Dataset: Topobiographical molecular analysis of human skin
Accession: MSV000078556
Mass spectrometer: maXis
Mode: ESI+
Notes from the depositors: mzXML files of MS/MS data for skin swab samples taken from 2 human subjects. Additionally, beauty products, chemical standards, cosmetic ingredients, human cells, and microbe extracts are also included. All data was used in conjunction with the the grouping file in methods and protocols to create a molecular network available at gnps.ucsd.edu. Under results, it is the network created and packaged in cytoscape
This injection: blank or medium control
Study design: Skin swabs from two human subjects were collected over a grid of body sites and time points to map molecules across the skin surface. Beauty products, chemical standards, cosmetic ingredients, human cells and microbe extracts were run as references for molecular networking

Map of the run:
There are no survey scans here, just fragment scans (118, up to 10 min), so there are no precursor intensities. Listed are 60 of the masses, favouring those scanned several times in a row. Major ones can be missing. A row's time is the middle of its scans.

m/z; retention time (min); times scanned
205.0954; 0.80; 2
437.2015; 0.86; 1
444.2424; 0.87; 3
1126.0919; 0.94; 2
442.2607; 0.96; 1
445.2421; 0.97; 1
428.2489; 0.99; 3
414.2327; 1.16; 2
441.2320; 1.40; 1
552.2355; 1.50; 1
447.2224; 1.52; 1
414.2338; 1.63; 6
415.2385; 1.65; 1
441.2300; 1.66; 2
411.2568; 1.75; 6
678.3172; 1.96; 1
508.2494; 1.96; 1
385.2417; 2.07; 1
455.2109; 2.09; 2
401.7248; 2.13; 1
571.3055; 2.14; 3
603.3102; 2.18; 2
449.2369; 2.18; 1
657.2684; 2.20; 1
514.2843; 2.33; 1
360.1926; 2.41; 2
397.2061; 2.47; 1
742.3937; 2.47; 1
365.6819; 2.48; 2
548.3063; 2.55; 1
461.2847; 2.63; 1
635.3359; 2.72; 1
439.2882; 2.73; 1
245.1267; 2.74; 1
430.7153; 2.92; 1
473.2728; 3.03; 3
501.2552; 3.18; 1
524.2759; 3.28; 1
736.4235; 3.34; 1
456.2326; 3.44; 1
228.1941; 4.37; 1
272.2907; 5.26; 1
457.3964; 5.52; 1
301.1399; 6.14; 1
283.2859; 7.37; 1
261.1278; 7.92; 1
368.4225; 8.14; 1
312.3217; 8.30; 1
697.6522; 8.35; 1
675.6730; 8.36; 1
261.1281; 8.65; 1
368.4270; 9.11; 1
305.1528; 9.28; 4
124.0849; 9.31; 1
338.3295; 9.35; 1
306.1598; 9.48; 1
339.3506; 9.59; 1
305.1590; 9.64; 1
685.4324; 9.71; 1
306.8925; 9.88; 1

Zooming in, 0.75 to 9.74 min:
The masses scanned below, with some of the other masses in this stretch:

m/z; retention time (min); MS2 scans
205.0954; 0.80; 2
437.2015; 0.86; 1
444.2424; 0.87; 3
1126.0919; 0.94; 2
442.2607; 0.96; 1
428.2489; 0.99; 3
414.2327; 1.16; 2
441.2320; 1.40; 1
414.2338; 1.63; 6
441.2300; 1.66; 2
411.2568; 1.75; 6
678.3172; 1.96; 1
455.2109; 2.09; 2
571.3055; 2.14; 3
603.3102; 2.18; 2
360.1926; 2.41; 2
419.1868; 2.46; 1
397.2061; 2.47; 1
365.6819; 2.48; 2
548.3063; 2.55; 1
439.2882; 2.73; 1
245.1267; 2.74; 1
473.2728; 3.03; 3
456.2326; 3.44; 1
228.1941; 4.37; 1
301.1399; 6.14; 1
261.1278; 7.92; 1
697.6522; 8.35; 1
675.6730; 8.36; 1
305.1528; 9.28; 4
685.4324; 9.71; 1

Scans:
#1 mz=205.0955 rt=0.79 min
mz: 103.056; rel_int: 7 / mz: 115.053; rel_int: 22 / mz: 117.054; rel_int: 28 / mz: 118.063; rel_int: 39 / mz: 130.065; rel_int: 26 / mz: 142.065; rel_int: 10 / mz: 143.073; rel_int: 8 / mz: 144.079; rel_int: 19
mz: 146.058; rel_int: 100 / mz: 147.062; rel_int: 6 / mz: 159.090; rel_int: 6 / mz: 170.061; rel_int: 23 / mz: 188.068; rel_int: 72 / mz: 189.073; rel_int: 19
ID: [M+H]+ of C11H12N2O2; best candidate, uncertain: Tryptophan, NC(Cc1c[nH]c2ccccc12)C(=O)O. Confidence 0.70. Class: Indoles and derivatives. This scan alone may not settle the call.
Peaks:
  m/z 115.053 C9H7+ loss of C2H6N2O2
  m/z 118.063 C8H8N+ loss of C3H5NO2
  m/z 130.065 C9H8N+ loss of C2H5NO2
  m/z 142.065 C10H8N+ loss of CH5NO2
  m/z 144.079 C10H10N+ loss of CH3NO2
  m/z 146.058 C9H8NO+ loss of C2H5NO
  m/z 159.090 C10H11N2+ loss of CH2O2
  m/z 170.061 C11H8NO+ loss of H2O + NH3
  m/z 188.068 C11H10NO2+ loss of NH3
Candidates for C11H12N2O2 [M+H]+, with the chance of each:
  Tryptophan, NC(Cc1c[nH]c2ccccc12)C(=O)O (0.70)
  none of these (0.30)

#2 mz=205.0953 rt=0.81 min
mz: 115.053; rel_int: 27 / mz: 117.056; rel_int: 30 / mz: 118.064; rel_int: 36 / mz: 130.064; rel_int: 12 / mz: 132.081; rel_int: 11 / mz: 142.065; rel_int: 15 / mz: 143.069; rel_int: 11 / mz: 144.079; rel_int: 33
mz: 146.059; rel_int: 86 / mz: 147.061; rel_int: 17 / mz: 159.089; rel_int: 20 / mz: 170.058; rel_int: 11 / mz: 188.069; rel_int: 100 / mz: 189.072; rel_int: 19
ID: Likely Tryptophan, NC(Cc1c[nH]c2ccccc12)C(=O)O (C11H12N2O2, [M+H]+). Confidence 0.79. Class: Indoles and derivatives.
Peaks:
  m/z 115.053 C9H7+ loss of C2H6N2O2
  m/z 118.064 C8H8N+ (piece *c1c[nH]c2ccccc12)
  m/z 130.064 C9H8N+ indolylmethyl (quinolinium)
  m/z 132.081 C9H10N+ (piece *Cc1c[nH]c2ccccc12)
  m/z 142.065 C10H8N+ loss of CH5NO2
  m/z 144.079 C10H10N+ loss of CH3NO2
  m/z 146.059 C9H8NO+ loss of C2H5NO
  m/z 159.089 C10H11N2+ tryptophan immonium
  m/z 170.058 C11H8NO+ loss of H2O + NH3
  m/z 188.069 C11H10NO2+ loss of NH3
Candidates for C11H12N2O2 [M+H]+, with the chance of each:
  Tryptophan, NC(Cc1c[nH]c2ccccc12)C(=O)O (0.79)
  none of these (0.21)

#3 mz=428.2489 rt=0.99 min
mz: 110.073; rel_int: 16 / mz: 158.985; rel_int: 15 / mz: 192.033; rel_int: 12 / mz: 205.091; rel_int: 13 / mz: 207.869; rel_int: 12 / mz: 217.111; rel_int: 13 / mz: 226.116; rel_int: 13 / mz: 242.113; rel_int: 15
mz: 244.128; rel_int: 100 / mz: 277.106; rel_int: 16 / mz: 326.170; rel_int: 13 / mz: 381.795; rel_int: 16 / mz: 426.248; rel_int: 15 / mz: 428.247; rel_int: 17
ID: Tentative composition C19H34N5O6+. This spectrum alone may not be enough to confirm it. Confidence 0.56.
Peaks:
  m/z 205.091 C6H13N4O4+
  m/z 242.113 C10H16N3O4+ loss of C9H18N2O2
  m/z 244.128 C10H18N3O4+ loss of C9H16N2O2
  m/z 326.170 C15H24N3O5+ loss of C4H10N2O
  m/z 428.247 precursor

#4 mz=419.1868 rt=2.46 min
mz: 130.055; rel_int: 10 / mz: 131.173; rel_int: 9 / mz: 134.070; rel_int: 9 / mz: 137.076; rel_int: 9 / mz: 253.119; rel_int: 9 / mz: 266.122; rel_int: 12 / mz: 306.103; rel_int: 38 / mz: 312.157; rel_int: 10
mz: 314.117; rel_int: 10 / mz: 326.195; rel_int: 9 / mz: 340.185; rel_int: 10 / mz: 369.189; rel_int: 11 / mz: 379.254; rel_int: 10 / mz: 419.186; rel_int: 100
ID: Ion C18H28N4NaO6+, likely [M+Na]+ of C18H28N4O6; structure open. Confidence 0.88. Class: Polypeptides. Another ion of the same compound would help confirm this.
Peaks:
  m/z 134.070 C7H8N3+
  m/z 326.195 C17H28NO5+ loss of CN3NaO
  m/z 419.186 precursor

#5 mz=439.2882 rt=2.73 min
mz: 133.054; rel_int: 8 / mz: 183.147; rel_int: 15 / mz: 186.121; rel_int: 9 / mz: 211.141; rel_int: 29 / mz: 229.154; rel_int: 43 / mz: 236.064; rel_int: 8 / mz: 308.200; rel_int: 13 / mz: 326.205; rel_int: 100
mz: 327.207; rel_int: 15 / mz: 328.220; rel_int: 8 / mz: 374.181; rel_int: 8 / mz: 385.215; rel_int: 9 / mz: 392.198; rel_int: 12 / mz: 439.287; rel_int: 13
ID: Ion C22H39N4O5+, likely [M+H]+ of C22H38N4O5; structure open. This scan alone may not settle the call. Confidence 0.80.
Peaks:
  m/z 183.147 C10H19N2O+
  m/z 186.121 C8H16N3O2+
  m/z 229.154 C11H21N2O3+
  m/z 236.064 C10H10N3O4+
  m/z 308.200 C21H26NO+
  m/z 326.205 C16H28N3O4+ loss of C6H11NO
  m/z 328.220 C16H30N3O4+ loss of C6H9NO
  m/z 439.287 precursor
Candidates for C22H38N4O5 [M+H]+, with the chance of each:
  CC(C)CC(N)C(=O)N1CCCC1C(=O)N1CCCC1C(=O)NC(CC(C)C)C(=O)O (0.07)
  CCC(C)C(N)C(=O)N1CCCC1C(=O)N1CCCC1C(=O)NC(CC(C)C)C(=O)O (in silico) (0.05)
  CCC(C)C(NC(=O)C1CCCN1C(=O)C1CCCN1C(=O)C(N)CC(C)C)C(=O)O (in silico) (0.03)
  CCC(C)C(N)C(=O)N1CCCC1C(=O)N1CCCC1C(=O)NC(C(=O)O)C(C)CC (in silico) (0.03)
  none of these (0.82)

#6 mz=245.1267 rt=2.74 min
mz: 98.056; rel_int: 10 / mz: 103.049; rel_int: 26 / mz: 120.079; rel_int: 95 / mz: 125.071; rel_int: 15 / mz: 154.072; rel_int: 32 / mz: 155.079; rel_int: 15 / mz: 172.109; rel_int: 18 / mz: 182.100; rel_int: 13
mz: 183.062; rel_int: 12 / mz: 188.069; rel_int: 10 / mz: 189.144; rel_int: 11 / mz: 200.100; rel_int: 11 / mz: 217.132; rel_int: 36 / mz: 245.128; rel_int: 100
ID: Tentative composition C14H17N2O2+. Confidence 0.84.
Peaks:
  m/z 103.049 C3H7N2O2+ loss of C11H10
  m/z 120.079 C8H10N+ loss of C6H7NO2
  m/z 125.071 C6H9N2O+ loss of C8H8O
  m/z 155.079 C7H11N2O2+ loss of C7H6
  m/z 188.069 C11H10NO2+ loss of C3H7N
  m/z 217.132 C13H17N2O+ loss of CO
Candidates for C14H16N2O2 [M+H]+, with the chance of each:
  cyclo(L-Phe-D-Pro), O=C1NC(Cc2ccccc2)C(=O)N2CCCC12 (0.28)
  none of these (0.72)

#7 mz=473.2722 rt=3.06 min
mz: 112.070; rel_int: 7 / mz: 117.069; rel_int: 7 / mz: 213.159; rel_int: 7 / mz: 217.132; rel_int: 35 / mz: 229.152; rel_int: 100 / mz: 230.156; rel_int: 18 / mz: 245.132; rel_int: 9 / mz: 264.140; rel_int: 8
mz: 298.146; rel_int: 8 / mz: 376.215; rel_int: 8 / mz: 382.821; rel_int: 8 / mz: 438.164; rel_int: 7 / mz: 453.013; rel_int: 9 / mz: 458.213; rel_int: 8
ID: Ion C25H37N4O5+, likely [M+H]+ of C25H36N4O5; structure open. Confidence 0.92. Class: Polypeptides. This scan alone may not settle the call.
Peaks:
  m/z 117.069 C9H9+
  m/z 213.159 C11H21N2O2+
  m/z 217.132 C13H17N2O+
  m/z 229.152 C11H21N2O3+
  m/z 245.132 C19H17+
Candidates for C25H36N4O5 [M+H]+, with the chance of each:
  CCC(C)C(NC(=O)C1CCCN1C(=O)C(Cc1ccccc1)NC(=O)C1CCCN1)C(=O)O (in silico) (0.17)
  CC(C)CC(NC(=O)C1CCCN1C(=O)C(Cc1ccccc1)NC(=O)C1CCCN1)C(=O)O (in silico) (0.03)
  none of these (0.80)

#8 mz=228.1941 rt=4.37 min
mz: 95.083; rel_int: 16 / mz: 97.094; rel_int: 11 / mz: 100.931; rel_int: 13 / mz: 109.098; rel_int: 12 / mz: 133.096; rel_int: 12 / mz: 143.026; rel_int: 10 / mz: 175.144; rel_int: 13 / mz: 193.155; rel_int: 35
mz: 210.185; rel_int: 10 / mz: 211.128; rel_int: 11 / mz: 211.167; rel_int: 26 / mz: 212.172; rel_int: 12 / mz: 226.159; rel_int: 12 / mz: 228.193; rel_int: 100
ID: Tentative composition C13H26NO2+.

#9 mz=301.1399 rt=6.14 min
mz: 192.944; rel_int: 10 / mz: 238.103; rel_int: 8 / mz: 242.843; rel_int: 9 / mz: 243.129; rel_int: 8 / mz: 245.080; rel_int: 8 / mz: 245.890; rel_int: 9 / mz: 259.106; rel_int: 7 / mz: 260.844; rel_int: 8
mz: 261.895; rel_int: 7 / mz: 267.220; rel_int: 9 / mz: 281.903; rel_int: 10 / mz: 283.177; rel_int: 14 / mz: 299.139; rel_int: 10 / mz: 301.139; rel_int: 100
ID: Tentative composition C16H22NaO4+. This scan alone may not settle the call.

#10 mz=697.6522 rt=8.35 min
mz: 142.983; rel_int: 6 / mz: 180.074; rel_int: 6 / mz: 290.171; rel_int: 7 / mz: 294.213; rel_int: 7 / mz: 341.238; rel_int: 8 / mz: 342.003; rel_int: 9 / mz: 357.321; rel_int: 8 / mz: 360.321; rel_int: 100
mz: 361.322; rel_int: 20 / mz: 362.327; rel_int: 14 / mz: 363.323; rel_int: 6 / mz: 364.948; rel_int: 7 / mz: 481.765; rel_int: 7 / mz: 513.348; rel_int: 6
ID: Tentative composition C44H86N2NaO2+. Another ion of the same compound would help confirm this. Confidence 0.88.

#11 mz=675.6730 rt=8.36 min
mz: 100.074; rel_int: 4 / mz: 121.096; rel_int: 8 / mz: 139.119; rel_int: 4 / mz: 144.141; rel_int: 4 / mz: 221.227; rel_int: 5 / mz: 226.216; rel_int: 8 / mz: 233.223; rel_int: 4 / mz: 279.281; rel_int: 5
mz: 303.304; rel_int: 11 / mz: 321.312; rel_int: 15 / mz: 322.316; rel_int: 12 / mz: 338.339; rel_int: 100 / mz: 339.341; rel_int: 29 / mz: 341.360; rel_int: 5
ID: Tentative composition C44H87N2O2+. Another ion of the same compound would help confirm this. Confidence 0.65.
Peaks:
  m/z 100.074 C5H10NO+
  m/z 121.096 C4H13N2O2+
  m/z 221.227 C16H29+
  m/z 226.216 C14H28NO+
  m/z 303.304 C22H39+
  m/z 321.312 C22H41O+
  m/z 338.339 C22H44NO+

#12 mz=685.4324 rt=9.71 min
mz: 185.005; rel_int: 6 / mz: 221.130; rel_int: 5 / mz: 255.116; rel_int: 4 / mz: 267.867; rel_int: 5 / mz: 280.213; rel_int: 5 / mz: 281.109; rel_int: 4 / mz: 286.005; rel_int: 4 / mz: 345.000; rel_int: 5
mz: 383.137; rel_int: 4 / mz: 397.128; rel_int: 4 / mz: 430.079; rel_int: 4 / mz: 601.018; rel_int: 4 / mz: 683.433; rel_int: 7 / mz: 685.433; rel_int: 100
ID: Tentative composition C42H63NaO4P+. Another ion of the same compound would help confirm this.

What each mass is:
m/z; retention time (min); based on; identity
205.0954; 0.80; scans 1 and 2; likely Tryptophan, C11H12N2O2 [M+H]+
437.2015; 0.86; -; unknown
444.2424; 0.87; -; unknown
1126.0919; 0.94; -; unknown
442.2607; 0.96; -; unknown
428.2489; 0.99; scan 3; tentatively C19H34N5O6+
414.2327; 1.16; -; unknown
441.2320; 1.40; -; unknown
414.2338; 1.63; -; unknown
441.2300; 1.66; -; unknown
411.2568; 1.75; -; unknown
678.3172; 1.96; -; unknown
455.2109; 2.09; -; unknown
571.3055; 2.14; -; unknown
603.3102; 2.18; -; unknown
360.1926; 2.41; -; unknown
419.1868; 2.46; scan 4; probably C18H28N4O6 [M+Na]+
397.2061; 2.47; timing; probably [M+H]+ of the molecule that gives 419.1868 (C18H28N4O6)
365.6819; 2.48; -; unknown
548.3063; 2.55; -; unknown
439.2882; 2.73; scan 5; probably C22H38N4O5 [M+H]+
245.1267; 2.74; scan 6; tentatively C14H17N2O2+
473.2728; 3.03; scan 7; probably C25H36N4O5 [M+H]+
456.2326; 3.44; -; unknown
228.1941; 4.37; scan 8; tentatively C13H26NO2+
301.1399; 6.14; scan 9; tentatively C16H22NaO4+
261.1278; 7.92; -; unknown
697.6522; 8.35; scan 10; tentatively C44H86N2NaO2+
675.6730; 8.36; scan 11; tentatively C44H87N2O2+
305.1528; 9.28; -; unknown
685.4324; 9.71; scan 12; tentatively C42H63NaO4P+

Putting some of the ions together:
- At 2.46 min, 2 masses probably come from one molecule, C18H28N4O6: 419.1868 [M+Na]+ and 397.2061 [M+H]+.